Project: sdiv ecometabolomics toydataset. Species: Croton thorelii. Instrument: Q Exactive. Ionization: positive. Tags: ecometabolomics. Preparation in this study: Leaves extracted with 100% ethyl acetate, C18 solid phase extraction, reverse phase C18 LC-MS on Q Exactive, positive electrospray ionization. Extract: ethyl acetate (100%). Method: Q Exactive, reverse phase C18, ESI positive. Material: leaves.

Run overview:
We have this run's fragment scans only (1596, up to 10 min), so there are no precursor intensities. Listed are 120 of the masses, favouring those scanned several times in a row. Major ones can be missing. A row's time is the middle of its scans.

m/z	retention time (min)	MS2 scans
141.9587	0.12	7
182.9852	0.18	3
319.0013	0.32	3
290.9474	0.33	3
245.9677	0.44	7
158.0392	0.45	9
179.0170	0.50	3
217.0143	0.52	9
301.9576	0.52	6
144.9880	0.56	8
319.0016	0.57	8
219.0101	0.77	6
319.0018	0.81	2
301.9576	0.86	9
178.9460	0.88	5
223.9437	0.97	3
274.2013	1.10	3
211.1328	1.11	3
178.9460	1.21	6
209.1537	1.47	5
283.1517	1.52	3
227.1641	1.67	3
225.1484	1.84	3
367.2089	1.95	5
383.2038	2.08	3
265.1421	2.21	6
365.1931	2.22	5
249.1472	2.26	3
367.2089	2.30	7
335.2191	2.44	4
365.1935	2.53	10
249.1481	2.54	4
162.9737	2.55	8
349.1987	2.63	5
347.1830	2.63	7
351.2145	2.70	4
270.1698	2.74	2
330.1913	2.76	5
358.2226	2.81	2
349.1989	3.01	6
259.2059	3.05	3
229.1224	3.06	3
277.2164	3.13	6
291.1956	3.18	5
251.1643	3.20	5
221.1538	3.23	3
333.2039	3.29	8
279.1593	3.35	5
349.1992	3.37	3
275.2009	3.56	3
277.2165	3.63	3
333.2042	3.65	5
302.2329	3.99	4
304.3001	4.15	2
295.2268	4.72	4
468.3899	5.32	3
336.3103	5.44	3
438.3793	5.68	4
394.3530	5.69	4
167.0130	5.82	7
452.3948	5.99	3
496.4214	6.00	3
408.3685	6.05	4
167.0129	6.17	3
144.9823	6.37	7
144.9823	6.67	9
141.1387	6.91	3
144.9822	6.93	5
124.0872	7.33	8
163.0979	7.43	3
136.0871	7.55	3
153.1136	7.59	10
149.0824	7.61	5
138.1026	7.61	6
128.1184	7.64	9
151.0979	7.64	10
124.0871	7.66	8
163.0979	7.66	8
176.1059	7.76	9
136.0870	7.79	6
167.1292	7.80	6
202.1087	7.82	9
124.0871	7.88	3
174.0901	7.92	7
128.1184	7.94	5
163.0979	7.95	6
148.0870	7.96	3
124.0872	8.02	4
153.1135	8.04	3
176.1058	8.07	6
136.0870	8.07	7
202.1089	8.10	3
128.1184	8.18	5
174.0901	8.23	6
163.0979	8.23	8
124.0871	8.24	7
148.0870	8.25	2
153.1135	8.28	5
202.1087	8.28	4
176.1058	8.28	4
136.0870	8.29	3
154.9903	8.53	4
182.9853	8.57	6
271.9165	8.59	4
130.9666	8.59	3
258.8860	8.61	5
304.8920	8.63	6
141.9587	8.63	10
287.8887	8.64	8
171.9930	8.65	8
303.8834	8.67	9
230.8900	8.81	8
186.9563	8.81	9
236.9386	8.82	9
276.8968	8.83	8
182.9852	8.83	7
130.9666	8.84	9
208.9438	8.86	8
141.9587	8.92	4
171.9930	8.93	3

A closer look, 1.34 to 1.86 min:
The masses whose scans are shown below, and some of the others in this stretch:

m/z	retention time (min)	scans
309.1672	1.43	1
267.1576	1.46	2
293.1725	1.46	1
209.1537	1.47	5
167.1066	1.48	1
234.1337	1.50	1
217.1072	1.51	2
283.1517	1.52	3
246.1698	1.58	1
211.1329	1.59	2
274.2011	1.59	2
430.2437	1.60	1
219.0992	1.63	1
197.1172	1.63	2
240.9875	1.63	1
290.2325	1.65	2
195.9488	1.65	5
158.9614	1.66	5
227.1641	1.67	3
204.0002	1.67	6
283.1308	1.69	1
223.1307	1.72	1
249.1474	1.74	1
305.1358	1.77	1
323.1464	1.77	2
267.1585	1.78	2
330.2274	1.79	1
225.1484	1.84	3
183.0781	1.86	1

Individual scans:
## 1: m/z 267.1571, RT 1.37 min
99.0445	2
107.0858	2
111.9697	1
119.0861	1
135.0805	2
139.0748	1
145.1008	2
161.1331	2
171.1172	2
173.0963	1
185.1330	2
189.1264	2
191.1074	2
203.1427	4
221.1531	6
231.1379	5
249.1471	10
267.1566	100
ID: Best ion formula, uncertain: C13H24NaO4+. The call may need more than this one scan. (p = 0.54).
Ranked candidates for C13H24O4 [M+Na]+:
- 0.16 Brassylic acid, O=C(O)CCCCCCCCCCCC(=O)O
- 0.84 none of these
Fragment ions:
- 99.0445 = C5H7O2+
- 107.0858 = C8H11+
- 119.0861 = C9H11+
- 135.0805 = C9H11O+
- 139.0748 = C8H11O2+
- 145.1008 = C11H13+
- 161.1331 = C12H17+
- 171.1172 = C13H15+
- 189.1264 = C11H18NaO+
- 249.1471 = C13H22NaO3+
- 267.1566 = C13H24NaO4+ (precursor)

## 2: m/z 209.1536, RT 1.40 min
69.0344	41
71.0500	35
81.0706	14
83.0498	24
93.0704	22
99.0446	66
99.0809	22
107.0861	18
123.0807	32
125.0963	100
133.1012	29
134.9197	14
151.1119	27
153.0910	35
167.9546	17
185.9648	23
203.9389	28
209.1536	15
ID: C13H21O2+; most likely C13H20O2 as [M+H]+. No structure assigned. (p = 0.75).
Ranked candidates for C13H20O2 [M+H]+:
- 0.11 CC(=O)C=CC12OC1(C)CCCC2(C)C
- 0.09 3,5,5-trimethyl-4-(3-oxobutyl)cyclohex-2-en-1-one, CC(=O)CCC1C(C)=CC(=O)CC1(C)C
- 0.80 none of these
Fragment ions:
- 69.0344 = C4H5O+
- 71.0500 = C4H7O+
- 81.0706 = C6H9+
- 83.0498 = C5H7O+
- 93.0704 = C7H9+
- 99.0446 = C5H7O2+
- 99.0809 = C6H11O+
- 107.0861 = C8H11+
- 123.0807 = C8H11O+
- 125.0963 = C8H13O+
- 133.1012 = C10H13+
- 151.1119 = C10H15O+
- 153.0910 = C9H13O2+
- 209.1536 = C13H21O2+ (precursor)

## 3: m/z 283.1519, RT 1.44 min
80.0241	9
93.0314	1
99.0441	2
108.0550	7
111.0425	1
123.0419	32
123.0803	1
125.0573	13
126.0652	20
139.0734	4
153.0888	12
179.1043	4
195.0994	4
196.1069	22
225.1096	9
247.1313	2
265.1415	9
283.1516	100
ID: Composition C13H24NaO5+; not identified further. This scan alone may not settle the call. (p = 0.92).
Fragment ions:
- 99.0441 = C5H7O2+
- 111.0425 = C4H8NaO2+
- 123.0419 = C5H8NaO2+
- 123.0803 = C8H11O+
- 125.0573 = C5H10NaO2+
- 139.0734 = C6H12NaO2+
- 153.0888 = C7H14NaO2+
- 179.1043 = C9H16NaO2+
- 195.0994 = C9H16NaO3+
- 225.1096 = C10H18NaO4+
- 265.1415 = C13H22NaO4+
- 283.1516 = C13H24NaO5+ (precursor)

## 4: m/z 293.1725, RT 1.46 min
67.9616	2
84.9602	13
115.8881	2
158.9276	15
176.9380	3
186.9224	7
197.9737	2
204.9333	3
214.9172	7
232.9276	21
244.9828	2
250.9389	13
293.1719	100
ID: Composition C15H26NaO4+; not identified further. This scan alone may not settle the call.

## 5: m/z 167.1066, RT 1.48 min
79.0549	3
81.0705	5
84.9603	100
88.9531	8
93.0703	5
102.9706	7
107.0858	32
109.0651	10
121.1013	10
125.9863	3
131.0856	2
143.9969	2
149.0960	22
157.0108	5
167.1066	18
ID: Composition C10H15O2+; not identified further. Much of the strong signal is not assigned to this ion.

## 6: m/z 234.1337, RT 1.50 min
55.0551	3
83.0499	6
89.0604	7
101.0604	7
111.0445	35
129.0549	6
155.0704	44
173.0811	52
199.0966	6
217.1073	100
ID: Composition C10H20NO5+; not identified further. (p = 1.00).
Fragment ions:
- 83.0499 = C5H7O+
- 89.0604 = C4H9O2+
- 101.0604 = C5H9O2+
- 111.0445 = C6H7O2+
- 129.0549 = C6H9O3+
- 155.0704 = C8H11O3+
- 173.0811 = C8H13O4+
- 199.0966 = C10H15O4+
- 217.1073 = C10H17O5+

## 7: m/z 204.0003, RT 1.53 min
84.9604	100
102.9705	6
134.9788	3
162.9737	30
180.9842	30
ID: Reads as inorganic or metal-containing ion. (p = 0.80)

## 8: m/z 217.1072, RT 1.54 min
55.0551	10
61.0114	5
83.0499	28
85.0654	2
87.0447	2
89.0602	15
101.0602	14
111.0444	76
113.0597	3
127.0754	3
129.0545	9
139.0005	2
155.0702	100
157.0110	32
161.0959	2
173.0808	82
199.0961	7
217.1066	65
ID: Composition C10H17O5+; not identified further. (p = 0.99).
Fragment ions:
- 55.0551 = C4H7+
- 83.0499 = C5H7O+
- 89.0602 = C4H9O2+
- 101.0602 = C5H9O2+
- 111.0444 = C6H7O2+
- 129.0545 = C6H9O3+
- 155.0702 = C8H11O3+
- 173.0808 = C8H13O4+
- 199.0961 = C10H15O4+
- 217.1066 = C10H17O5+ (precursor)

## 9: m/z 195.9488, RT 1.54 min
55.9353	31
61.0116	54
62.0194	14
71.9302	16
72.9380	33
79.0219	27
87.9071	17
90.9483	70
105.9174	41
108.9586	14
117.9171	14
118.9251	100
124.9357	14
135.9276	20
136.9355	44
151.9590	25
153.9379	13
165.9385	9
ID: Reads as inorganic or metal-containing ion. (p = 0.80)

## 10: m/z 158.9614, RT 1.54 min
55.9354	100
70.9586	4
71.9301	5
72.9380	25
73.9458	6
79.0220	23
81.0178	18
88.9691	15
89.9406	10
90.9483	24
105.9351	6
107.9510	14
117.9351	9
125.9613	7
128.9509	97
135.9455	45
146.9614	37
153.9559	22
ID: Reads as salt cluster ion. (p = 0.80)

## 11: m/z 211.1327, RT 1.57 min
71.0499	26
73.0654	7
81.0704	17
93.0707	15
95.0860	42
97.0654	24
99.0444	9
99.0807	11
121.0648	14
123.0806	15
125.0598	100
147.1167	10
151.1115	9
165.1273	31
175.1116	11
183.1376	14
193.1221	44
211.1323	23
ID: Level 3: related to the [M+H]+ ion of Dihydroactinidiolide, CC1(C)CCCC2(C)OC(=O)C=C12, with +CH2O (+30.0106 Da). Likely C12H18O3, observed as [M+H]+. Treat the relationship as a lead only.
Fragment ions:
- 71.0499 = C4H7O+
- 73.0654 = C4H9O+
- 81.0704 = C6H9+
- 93.0707 = C7H9+
- 95.0860 = C7H11+
- 97.0654 = C6H9O+
- 99.0444 = C5H7O2+
- 99.0807 = C6H11O+
- 121.0648 = C8H9O+
- 123.0806 = C8H11O+
- 125.0598 = C7H9O2+
- 151.1115 = C10H15O+
- 165.1273 = C11H17O+
- 175.1116 = C12H15O+
- 183.1376 = C11H19O2+
- 193.1221 = C12H17O2+
- 211.1323 = C12H19O3+ (precursor)

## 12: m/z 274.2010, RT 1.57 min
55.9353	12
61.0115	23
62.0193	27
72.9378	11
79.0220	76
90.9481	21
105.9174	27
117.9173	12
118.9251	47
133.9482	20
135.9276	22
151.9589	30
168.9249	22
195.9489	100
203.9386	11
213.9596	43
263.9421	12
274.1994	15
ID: Reads as inorganic or metal-containing ion. (p = 0.80)

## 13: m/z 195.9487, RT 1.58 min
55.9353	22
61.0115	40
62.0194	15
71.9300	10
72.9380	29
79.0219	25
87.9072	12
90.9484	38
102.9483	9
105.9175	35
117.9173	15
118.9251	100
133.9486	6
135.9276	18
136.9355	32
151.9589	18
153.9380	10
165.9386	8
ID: Reads as inorganic or metal-containing ion. (p = 0.80)

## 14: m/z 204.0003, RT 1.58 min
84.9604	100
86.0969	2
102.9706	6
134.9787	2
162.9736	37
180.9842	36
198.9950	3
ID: Reads as inorganic or metal-containing ion. (p = 0.80)

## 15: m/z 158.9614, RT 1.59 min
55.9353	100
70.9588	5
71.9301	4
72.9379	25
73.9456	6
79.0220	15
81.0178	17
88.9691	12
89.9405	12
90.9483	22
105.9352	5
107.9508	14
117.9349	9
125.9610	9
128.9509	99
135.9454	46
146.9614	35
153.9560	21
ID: Reads as salt cluster ion. (p = 0.80)

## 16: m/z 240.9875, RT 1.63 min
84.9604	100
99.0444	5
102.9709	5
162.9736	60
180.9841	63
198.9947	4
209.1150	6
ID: Reads as inorganic or metal-containing ion. (p = 0.80)

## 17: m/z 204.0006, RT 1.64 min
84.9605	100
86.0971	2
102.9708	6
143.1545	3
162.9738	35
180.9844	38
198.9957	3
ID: Reads as inorganic or metal-containing ion. (p = 0.80)

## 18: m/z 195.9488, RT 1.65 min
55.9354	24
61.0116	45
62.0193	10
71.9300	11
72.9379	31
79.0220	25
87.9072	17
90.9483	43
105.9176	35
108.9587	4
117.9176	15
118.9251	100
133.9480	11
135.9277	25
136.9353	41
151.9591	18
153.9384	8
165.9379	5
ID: Reads as inorganic or metal-containing ion. (p = 0.80)

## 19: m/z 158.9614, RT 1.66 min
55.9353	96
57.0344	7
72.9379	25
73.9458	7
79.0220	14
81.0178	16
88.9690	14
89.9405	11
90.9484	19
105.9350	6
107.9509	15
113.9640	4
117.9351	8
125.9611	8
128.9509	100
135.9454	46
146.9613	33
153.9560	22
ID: Reads as salt cluster ion. (p = 0.80)

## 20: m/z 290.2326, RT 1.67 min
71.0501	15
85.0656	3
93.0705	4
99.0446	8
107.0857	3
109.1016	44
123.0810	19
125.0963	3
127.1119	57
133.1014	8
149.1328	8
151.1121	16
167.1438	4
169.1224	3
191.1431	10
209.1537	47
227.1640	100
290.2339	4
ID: Best ion formula, uncertain: C15H32NO4+. (p = 0.85).
Fragment ions:
- 71.0501 = C4H7O+
- 99.0446 = C5H7O2+
- 109.1016 = C8H13+
- 123.0810 = C8H11O+
- 127.1119 = C8H15O+
- 133.1014 = C10H13+
- 149.1328 = C11H17+
- 151.1121 = C10H15O+
- 191.1431 = C13H19O+
- 209.1537 = C13H21O2+
- 227.1640 = C13H23O3+
- 290.2339 = C15H32NO4+ (precursor)

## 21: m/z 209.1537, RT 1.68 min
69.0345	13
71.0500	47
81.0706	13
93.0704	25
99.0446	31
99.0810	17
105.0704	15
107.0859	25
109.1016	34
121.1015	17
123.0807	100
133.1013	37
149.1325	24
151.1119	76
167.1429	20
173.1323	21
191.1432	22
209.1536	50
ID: C13H21O2+; most likely C13H20O2 as [M+H]+. No structure assigned. (p = 0.79).
Ranked candidates for C13H20O2 [M+H]+:
- 0.11 CC(=O)C=CC12OC1(C)CCCC2(C)C
- 0.09 3,5,5-trimethyl-4-(3-oxobutyl)cyclohex-2-en-1-one, CC(=O)CCC1C(C)=CC(=O)CC1(C)C
- 0.80 none of these
Fragment ions:
- 69.0345 = C4H5O+
- 71.0500 = C4H7O+
- 81.0706 = C6H9+
- 93.0704 = C7H9+
- 99.0446 = C5H7O2+
- 99.0810 = C6H11O+
- 105.0704 = C8H9+
- 107.0859 = C8H11+
- 109.1016 = C8H13+
- 121.1015 = C9H13+
- 123.0807 = C8H11O+
- 133.1013 = C10H13+
- 149.1325 = C11H17+
- 151.1119 = C10H15O+
- 167.1429 = C11H19O+
- 173.1323 = C13H17+
- 191.1432 = C13H19O+
- 209.1536 = C13H21O2+ (precursor)

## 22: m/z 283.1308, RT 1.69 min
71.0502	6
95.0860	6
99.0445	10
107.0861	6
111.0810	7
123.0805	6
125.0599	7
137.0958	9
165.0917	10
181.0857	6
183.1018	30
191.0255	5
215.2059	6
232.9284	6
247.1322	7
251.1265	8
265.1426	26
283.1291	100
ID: Fragments with one fitting formula: 165.0917 C10H13O2+, 125.0599 C7H9O2+, 123.0805 C8H11O+, 111.0810 C7H11O+, 107.0861 C8H11+, 99.0445 C5H7O2+, 95.0860 C7H11+.

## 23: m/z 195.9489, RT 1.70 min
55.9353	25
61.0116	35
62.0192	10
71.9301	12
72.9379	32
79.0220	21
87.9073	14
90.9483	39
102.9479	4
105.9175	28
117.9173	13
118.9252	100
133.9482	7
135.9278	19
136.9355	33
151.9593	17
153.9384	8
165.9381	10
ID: Reads as inorganic or metal-containing ion. (p = 0.80)

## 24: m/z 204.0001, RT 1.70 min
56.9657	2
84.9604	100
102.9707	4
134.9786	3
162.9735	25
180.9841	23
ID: Reads as inorganic or metal-containing ion. (p = 0.80)

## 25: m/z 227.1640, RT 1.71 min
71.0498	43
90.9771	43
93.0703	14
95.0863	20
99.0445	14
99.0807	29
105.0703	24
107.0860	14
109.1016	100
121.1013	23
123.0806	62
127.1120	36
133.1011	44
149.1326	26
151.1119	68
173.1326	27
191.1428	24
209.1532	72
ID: C13H23O3+; most likely C13H22O3 as [M+H]+. No structure assigned. (p = 0.88).
Ranked candidates for C13H22O3 [M+H]+:
- 0.19 6,6-dimethyl-2,5,10-undecanetrione, CC(=O)CCCC(C)(C)C(=O)CCC(C)=O
- 0.81 none of these
Fragment ions:
- 71.0498 = C4H7O+
- 93.0703 = C7H9+
- 95.0863 = C7H11+
- 99.0445 = C5H7O2+
- 99.0807 = C6H11O+
- 105.0703 = C8H9+
- 107.0860 = C8H11+
- 109.1016 = C8H13+
- 121.1013 = C9H13+
- 123.0806 = C8H11O+
- 127.1120 = C8H15O+
- 133.1011 = C10H13+
- 149.1326 = C11H17+
- 151.1119 = C10H15O+
- 173.1326 = C13H17+
- 191.1428 = C13H19O+

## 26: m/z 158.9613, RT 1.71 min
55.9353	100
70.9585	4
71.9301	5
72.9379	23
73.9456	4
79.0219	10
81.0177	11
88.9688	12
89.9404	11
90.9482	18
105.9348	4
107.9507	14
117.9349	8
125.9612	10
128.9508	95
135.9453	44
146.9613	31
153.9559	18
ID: Reads as salt cluster ion. (p = 0.80)

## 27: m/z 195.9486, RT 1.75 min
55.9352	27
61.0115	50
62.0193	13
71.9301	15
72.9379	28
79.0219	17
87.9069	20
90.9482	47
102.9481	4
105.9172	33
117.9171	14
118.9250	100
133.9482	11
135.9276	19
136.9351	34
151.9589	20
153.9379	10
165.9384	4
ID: Reads as inorganic or metal-containing ion. (p = 0.80)

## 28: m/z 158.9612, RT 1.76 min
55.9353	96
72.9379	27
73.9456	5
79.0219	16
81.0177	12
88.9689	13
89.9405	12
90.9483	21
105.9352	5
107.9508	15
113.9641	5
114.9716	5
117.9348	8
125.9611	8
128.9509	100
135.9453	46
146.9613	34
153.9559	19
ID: Reads as inorganic or metal-containing ion. (p = 0.80)

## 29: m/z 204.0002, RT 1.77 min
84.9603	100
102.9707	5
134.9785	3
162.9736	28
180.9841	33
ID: Reads as inorganic or metal-containing ion. (p = 0.80)

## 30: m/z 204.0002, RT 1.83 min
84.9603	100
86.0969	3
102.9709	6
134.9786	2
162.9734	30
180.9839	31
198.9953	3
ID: Reads as inorganic or metal-containing ion. (p = 0.80)

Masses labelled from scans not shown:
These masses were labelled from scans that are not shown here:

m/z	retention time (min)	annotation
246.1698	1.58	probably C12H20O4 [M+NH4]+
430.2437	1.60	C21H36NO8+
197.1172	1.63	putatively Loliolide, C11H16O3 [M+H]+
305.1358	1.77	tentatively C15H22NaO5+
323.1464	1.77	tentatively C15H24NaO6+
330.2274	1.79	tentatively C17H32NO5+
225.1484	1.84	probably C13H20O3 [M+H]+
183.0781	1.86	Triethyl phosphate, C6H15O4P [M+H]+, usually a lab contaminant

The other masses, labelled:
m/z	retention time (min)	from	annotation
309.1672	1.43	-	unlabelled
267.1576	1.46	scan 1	tentatively C13H24NaO4+
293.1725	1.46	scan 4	probably C15H26NaO4+
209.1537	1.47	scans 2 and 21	probably C13H20O2 [M+H]+
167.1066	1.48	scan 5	probably C10H15O2+ (the spectrum may be mixed)
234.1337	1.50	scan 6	C10H20NO5+
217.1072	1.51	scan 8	C10H17O5+
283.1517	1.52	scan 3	probably C13H24NaO5+
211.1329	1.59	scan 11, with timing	probably [M+H-H2O]+ of the molecule that gives 246.1698 (C12H20O4)
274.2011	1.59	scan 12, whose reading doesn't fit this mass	unlabelled
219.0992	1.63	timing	probably [M+Na]+ of the molecule that gives 197.1172 (putatively Loliolide)
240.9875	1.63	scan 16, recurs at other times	probably an inorganic or metal-containing ion (perhaps background, or a peak's tail)
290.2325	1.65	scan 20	tentatively C15H32NO4+
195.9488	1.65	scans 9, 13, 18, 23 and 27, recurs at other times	probably an inorganic or metal-containing ion (perhaps background, or a peak's tail)
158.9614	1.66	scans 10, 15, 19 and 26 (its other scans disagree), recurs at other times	probably a salt cluster ion (perhaps background, or a peak's tail)
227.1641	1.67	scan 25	probably C13H22O3 [M+H]+
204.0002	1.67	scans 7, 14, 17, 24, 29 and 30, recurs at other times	probably an inorganic or metal-containing ion (perhaps background, or a peak's tail)
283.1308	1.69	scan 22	unlabelled
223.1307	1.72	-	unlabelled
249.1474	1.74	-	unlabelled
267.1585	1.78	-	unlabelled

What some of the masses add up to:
- At 1.58 min, 2 masses probably come from one molecule, C12H20O4: 246.1698 [M+NH4]+ and 211.1329 [M+H-H2O]+.
- At 1.63 min, 2 masses probably come from one molecule, putatively Loliolide (C11H16O3): 197.1172 [M+H]+ and 219.0992 [M+Na]+.